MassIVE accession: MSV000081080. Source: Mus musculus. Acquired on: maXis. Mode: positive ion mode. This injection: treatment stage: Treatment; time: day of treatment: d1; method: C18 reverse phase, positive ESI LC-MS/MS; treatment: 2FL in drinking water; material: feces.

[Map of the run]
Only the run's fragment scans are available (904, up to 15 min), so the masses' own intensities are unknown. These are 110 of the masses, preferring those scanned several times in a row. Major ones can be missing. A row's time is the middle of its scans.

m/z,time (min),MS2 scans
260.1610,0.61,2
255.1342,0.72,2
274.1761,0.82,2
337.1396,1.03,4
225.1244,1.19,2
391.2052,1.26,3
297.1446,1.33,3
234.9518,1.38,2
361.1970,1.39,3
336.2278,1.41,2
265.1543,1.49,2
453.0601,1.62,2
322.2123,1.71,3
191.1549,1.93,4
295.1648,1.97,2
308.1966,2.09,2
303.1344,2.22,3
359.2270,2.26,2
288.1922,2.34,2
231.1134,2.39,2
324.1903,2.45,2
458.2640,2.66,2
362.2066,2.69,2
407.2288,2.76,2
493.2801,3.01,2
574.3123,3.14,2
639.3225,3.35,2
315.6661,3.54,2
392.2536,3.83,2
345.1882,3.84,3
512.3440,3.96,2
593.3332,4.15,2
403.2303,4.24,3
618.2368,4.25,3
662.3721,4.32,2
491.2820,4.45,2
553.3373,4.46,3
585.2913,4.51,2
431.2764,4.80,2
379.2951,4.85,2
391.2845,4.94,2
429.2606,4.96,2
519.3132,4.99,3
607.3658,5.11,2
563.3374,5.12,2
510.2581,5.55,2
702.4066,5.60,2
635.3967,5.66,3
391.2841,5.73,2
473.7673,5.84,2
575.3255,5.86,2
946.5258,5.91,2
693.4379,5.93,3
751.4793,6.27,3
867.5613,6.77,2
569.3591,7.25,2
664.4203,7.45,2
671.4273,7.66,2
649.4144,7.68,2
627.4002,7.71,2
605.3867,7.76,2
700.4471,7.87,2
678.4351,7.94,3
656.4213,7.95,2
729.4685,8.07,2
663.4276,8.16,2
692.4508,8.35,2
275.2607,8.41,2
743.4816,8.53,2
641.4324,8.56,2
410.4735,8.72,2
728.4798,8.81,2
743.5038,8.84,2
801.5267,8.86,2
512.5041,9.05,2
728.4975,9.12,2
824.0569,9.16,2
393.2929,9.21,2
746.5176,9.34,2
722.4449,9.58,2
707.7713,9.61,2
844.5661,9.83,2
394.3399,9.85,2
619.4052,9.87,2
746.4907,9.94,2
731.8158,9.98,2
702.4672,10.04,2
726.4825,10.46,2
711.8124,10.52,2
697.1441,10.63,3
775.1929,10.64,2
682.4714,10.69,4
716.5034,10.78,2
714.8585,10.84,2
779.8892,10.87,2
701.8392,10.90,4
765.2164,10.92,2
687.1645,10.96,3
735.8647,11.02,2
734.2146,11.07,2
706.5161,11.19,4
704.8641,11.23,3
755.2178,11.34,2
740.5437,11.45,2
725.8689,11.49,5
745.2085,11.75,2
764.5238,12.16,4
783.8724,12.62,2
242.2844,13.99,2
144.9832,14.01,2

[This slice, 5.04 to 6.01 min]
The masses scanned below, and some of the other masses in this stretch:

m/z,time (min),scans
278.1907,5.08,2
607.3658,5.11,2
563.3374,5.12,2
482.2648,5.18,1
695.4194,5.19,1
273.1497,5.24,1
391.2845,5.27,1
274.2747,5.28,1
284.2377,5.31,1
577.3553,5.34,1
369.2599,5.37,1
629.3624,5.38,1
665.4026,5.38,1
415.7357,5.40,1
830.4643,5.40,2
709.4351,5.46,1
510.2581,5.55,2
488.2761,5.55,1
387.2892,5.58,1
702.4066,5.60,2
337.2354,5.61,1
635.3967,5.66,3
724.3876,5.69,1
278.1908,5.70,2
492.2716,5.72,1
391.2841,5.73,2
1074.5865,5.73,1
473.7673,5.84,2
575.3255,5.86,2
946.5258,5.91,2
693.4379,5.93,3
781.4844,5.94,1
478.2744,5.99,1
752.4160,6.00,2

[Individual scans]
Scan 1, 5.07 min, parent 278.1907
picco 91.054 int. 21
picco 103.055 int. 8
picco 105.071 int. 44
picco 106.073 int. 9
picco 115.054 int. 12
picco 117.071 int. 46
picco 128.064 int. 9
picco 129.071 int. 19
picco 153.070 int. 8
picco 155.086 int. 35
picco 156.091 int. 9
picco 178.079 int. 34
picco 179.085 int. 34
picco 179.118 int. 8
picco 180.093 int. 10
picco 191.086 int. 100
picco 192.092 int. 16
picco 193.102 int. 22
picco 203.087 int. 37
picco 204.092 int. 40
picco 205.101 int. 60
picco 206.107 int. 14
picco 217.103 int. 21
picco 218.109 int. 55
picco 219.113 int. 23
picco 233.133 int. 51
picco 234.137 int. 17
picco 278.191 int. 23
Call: Fragments: 205.101 C16H13+, 191.086 C15H11+. The ion is C20H24N+. Confidence 1.00. Class: Dibenzocycloheptenes.

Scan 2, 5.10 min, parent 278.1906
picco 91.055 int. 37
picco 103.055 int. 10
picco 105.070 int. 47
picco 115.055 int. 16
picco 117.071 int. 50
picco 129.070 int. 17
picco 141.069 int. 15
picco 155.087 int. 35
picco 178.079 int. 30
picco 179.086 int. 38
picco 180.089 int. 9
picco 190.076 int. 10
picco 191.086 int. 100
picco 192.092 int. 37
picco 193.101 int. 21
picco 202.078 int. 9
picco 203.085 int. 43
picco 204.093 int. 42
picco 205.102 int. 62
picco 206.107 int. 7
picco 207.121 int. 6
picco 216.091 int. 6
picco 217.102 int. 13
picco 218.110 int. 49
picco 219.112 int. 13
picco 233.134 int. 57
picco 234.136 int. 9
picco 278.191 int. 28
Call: Assigned product ions: 233.134 C18H17+, 205.102 C16H13+, 191.086 C15H11+. The ion is C20H24N+. Confidence 1.00. Class: Dibenzocycloheptenes.

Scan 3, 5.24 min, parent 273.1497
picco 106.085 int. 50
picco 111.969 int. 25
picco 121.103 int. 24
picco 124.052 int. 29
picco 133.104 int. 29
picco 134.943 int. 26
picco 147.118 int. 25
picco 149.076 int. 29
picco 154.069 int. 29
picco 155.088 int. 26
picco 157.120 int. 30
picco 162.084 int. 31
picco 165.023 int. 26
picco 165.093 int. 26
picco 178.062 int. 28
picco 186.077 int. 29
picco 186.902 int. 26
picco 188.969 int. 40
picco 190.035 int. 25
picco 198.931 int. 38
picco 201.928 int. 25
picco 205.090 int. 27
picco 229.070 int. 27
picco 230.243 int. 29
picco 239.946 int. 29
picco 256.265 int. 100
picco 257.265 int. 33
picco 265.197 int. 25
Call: Best ion formula, uncertain: C17H21O3+. This scan alone may not settle the call. Some main peaks are unassigned, so the spectrum may be mixed.

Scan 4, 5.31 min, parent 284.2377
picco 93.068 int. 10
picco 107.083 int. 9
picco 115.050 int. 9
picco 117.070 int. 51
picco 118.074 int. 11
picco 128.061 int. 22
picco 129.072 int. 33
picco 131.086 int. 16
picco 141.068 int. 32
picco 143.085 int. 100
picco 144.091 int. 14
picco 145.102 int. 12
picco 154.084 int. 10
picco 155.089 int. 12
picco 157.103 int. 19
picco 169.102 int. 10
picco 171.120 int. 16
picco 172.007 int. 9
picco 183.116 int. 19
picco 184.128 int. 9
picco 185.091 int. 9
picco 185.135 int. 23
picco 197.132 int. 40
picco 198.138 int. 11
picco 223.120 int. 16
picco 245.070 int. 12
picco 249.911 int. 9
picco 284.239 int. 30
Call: The ion is C20H30N+. This scan alone may not settle the call.

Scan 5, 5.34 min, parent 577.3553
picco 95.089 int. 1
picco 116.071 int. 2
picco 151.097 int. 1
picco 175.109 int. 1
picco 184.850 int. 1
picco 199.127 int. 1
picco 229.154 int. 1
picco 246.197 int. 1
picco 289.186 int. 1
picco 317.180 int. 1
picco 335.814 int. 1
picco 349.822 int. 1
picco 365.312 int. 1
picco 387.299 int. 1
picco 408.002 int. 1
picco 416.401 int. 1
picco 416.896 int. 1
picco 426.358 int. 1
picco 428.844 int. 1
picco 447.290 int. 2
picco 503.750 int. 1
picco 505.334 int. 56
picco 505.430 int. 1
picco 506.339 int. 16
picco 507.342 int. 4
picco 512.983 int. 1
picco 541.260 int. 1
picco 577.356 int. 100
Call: Best ion formula, uncertain: C40H46N2Na+. This ion alone may not settle the call.

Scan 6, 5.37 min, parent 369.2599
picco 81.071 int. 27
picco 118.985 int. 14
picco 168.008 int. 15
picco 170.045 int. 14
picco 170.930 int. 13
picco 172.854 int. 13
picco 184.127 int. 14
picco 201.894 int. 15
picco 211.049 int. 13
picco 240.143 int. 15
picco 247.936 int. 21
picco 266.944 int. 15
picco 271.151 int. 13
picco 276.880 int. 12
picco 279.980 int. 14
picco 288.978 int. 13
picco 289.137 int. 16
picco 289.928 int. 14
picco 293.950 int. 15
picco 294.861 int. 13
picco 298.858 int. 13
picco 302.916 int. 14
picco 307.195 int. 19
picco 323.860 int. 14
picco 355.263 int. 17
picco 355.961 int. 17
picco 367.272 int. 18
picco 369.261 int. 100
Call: The ion is C19H38NaO5+. This ion alone may not settle the call. Some main peaks are unassigned, so the spectrum may be mixed.

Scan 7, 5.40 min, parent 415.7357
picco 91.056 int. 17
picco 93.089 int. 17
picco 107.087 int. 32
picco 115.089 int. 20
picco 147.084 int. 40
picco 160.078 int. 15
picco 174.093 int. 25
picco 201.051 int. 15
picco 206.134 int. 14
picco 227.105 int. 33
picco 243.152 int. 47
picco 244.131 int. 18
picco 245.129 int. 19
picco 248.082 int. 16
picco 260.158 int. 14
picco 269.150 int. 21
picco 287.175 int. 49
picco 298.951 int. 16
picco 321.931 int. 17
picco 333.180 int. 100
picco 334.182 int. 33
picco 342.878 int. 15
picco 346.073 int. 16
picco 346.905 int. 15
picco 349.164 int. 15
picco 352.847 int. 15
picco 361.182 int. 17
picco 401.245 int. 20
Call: Small ions: 107.087 C8H11+.

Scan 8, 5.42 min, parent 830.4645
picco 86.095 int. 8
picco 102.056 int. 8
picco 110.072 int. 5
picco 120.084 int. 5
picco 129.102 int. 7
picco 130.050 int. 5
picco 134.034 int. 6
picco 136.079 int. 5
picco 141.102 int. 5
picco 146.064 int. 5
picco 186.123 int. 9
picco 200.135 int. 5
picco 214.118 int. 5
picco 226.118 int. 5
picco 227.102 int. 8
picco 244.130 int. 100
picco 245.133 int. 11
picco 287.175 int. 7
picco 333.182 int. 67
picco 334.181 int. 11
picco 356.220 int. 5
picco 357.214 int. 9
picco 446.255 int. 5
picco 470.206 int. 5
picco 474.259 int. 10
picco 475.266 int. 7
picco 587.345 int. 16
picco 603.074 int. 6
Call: Small ions: 130.050 C5H8NO3+, 102.056 C4H8NO2+.

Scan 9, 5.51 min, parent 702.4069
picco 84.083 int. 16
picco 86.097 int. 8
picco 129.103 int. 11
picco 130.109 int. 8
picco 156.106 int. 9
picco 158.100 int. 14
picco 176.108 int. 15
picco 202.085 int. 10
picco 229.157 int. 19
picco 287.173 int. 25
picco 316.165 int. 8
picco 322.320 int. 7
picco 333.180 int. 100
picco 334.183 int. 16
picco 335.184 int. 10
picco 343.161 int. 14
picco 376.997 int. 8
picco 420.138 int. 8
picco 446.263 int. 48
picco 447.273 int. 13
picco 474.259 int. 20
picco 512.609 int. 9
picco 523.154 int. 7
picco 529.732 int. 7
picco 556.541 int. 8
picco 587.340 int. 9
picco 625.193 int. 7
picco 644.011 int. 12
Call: Small ions: 129.103 C6H13N2O+, 86.097 C5H12N+.

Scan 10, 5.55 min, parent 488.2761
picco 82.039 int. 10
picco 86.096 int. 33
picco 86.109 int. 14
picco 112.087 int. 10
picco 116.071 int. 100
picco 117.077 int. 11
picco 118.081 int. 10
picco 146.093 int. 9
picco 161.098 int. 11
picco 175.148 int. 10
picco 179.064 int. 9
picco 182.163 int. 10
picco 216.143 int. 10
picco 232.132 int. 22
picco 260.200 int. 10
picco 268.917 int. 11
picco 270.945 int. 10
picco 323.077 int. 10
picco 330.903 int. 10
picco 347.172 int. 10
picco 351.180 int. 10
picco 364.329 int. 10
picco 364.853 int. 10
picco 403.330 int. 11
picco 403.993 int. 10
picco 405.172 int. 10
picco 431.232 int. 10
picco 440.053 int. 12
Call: Small ions: 116.071 C5H10NO2+, 112.087 C5H10N3+, 86.096 C5H12N+.

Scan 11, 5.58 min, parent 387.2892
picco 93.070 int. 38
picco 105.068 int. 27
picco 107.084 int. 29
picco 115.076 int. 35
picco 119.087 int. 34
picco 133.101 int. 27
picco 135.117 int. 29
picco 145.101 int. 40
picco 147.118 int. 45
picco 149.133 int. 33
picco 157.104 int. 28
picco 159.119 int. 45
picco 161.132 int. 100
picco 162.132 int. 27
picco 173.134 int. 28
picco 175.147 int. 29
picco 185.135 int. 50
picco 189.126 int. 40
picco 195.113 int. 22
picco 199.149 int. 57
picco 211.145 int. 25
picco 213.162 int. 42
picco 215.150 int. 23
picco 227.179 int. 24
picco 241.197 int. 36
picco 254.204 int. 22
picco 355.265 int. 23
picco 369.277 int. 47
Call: Precursor loses CH4O to 355.265. Peaks explained: 241.197 C18H25+, 199.149 C15H19+, 147.118 C11H15+, 145.101 C11H13+, 115.076 C6H11O2+, 93.070 C7H9+. The ion is C25H39O3+.

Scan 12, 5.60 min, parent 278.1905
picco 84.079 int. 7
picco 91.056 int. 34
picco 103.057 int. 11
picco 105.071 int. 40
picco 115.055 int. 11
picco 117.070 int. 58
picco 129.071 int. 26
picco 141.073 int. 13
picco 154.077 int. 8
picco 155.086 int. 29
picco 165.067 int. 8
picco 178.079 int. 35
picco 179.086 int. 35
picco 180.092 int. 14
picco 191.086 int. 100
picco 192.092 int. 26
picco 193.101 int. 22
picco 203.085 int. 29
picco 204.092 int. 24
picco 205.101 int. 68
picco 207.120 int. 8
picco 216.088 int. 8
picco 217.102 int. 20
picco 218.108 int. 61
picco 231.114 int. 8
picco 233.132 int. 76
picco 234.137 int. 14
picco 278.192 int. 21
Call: The ion is C20H24N+. This scan alone may not settle the call. Confidence 0.97.

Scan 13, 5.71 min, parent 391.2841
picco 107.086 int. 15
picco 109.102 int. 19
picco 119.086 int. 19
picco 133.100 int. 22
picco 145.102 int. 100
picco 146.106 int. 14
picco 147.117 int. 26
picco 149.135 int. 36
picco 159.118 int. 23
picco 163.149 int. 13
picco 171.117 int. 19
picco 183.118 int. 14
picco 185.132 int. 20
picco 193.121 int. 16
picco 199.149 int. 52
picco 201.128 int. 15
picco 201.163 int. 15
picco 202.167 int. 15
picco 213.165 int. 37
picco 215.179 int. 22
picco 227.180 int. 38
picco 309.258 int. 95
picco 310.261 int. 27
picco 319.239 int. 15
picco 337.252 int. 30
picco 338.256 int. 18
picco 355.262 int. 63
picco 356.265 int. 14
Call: Precursor loses 3 H2O to 337.252. Assigned ions: 337.252 C24H33O+, 309.258 C23H33+, 227.180 C17H23+, 213.165 C16H21+, 199.149 C15H19+, 145.102 C11H13+. [M+H]+ of C24H38O4; best candidate, uncertain: 12-Ketolithocholic acid, CC(CCC(=O)O)C1CCC2C3CCC4CC(O)CCC4(C)C3CC(=O)C12C. Confidence 0.54.
Structure candidates for C24H38O4 [M+H]+, most likely first:
12-Ketolithocholic acid, CC(CCC(=O)O)C1CCC2C3CCC4CC(O)CCC4(C)C3CC(=O)C12C 0.54
CC(CC(O)C(=O)O)C1CCC2C3CCC4CCCCC4(C)C3CC(=O)C12C 0.05
7beta-Hydroxy-12-oxo-5beta-cholan-24-oic Acid, CC(CCC(=O)O)C1CCC2C3C(O)CC4CCCCC4(C)C3CC(=O)C12C 0.04
something else 0.37

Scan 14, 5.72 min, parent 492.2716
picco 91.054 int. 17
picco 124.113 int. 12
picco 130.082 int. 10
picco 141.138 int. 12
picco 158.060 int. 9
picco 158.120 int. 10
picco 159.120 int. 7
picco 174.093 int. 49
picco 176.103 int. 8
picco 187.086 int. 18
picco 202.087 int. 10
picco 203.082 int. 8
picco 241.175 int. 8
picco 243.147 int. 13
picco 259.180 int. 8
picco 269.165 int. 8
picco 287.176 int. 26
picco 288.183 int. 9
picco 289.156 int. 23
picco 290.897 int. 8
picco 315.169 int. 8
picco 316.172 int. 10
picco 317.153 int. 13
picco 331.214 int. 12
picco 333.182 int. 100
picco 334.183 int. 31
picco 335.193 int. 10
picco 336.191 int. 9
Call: No annotation.

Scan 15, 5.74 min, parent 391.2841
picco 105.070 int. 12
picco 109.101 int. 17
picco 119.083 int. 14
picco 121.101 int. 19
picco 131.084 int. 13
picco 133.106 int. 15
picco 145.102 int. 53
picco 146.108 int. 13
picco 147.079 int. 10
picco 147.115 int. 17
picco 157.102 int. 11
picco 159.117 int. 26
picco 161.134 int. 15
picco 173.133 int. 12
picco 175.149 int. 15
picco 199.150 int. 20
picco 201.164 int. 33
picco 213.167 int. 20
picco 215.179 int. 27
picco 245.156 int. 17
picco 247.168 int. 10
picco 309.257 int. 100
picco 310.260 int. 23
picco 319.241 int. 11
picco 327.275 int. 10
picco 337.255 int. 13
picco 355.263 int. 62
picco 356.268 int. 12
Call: Precursor loses 2 H2O to 355.263. Assigned product ions: 355.263 C24H35O2+, 145.102 C11H13+. The ion is C24H39O4+. Confidence 1.00.

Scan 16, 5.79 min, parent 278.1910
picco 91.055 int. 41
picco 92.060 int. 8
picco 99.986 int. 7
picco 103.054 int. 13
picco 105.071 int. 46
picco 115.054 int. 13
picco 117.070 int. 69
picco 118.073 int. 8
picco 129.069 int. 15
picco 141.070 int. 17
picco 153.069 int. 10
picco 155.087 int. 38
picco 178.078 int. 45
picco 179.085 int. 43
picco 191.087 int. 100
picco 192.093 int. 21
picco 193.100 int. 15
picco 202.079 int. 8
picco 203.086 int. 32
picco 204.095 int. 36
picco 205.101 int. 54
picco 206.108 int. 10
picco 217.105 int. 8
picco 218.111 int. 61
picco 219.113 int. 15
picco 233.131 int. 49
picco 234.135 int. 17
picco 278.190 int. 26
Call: The ion is C20H24N+. This scan alone may not settle the call. Confidence 0.92.

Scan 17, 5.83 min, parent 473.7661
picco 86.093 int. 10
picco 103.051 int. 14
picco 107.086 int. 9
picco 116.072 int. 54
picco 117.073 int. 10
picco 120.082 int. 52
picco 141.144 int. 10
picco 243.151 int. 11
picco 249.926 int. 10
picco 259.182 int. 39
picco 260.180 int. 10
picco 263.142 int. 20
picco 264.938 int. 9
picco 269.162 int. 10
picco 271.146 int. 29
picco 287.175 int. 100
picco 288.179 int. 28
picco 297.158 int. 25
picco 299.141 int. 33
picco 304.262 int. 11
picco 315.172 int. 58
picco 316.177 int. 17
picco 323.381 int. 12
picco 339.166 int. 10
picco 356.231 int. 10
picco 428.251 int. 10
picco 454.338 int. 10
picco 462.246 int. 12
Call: Small ions: 120.082 C8H10N+, 116.072 C5H10NO2+, 107.086 C8H11+.

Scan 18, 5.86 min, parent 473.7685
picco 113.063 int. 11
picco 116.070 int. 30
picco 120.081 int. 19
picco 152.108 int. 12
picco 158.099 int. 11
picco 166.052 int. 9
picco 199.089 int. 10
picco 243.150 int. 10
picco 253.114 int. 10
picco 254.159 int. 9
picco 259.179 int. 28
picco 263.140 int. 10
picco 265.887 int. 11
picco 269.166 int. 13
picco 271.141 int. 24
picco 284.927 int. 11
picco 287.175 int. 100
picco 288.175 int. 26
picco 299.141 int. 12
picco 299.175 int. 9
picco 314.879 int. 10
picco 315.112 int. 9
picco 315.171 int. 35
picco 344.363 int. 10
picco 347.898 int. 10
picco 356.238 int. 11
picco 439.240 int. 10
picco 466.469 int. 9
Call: Small ions: 152.108 C9H14NO+, 120.081 C8H10N+.

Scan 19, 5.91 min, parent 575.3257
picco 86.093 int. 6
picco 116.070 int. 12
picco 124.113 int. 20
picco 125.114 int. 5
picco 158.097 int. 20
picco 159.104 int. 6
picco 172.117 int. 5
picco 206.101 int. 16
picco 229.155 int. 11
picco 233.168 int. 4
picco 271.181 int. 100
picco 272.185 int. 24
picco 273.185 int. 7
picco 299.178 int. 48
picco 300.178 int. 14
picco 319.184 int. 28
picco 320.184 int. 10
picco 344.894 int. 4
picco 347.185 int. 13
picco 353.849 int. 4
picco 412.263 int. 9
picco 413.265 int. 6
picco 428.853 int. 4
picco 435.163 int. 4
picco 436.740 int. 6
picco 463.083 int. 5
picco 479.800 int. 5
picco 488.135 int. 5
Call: Small ions: 158.097 C11H12N+, 124.113 C8H14N+, 116.070 C5H10NO2+.

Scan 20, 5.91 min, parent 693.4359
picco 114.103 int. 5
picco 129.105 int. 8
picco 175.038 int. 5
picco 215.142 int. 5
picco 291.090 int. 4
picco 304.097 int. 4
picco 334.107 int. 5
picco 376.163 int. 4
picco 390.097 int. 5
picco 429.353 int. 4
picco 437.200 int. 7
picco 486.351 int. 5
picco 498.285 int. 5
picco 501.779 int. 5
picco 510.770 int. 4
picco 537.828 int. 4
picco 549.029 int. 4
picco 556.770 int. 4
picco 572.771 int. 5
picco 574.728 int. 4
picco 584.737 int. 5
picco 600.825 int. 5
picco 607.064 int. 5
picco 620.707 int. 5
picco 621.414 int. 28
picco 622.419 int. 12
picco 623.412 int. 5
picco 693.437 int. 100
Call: Best ion formula, uncertain: C33H66NaO13+. This ion alone may not settle the call.

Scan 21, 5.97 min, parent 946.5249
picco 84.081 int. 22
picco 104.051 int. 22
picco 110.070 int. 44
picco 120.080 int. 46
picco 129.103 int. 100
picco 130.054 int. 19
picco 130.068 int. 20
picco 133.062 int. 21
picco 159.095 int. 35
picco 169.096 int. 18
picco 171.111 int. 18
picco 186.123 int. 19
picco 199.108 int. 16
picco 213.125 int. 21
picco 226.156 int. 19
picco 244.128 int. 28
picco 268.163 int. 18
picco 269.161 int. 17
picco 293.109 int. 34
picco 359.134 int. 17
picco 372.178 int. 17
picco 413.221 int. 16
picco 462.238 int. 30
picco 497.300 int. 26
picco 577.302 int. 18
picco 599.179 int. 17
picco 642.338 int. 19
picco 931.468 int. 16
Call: Small ions: 129.103 C6H13N2O+, 84.081 C5H10N+.

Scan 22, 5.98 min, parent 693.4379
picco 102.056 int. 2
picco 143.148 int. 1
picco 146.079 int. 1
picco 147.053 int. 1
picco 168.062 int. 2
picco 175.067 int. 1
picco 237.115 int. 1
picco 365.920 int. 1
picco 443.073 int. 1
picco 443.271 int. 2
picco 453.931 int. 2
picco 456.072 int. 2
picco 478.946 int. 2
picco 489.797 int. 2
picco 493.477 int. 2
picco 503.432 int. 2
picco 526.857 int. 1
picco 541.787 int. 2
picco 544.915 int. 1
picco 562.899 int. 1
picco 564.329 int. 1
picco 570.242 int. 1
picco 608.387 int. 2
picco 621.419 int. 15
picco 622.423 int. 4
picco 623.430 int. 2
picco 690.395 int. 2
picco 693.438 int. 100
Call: Best ion formula, uncertain: C33H66NaO13+. This ion alone may not settle the call.

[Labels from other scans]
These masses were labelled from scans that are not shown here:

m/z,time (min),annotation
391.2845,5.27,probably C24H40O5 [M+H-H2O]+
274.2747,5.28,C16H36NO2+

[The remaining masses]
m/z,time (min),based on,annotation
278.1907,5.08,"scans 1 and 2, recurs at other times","C20H24N+ (perhaps background, or a peak's tail)"
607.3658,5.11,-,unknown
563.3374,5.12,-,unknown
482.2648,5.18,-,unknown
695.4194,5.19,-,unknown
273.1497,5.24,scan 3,tentatively C17H21O3+ (the spectrum may be mixed)
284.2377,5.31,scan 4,probably C20H30N+
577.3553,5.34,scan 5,tentatively C40H46N2Na+
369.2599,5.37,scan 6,probably C19H38NaO5+ (the spectrum may be mixed)
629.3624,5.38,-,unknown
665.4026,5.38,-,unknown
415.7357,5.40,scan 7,unknown
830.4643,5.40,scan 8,unknown
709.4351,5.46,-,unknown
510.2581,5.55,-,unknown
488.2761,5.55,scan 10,unknown
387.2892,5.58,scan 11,probably C25H39O3+
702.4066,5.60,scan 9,unknown
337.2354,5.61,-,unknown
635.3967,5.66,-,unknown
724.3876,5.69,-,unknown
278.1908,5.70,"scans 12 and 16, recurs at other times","probably C20H24N+ (perhaps background, or a peak's tail)"
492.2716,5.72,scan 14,unknown
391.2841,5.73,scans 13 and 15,"tentatively 12-Ketolithocholic acid, C24H38O4 [M+H]+"
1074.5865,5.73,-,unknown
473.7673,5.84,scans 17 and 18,unknown
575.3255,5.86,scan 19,unknown
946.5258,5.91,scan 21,unknown
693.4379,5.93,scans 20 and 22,tentatively C33H66NaO13+
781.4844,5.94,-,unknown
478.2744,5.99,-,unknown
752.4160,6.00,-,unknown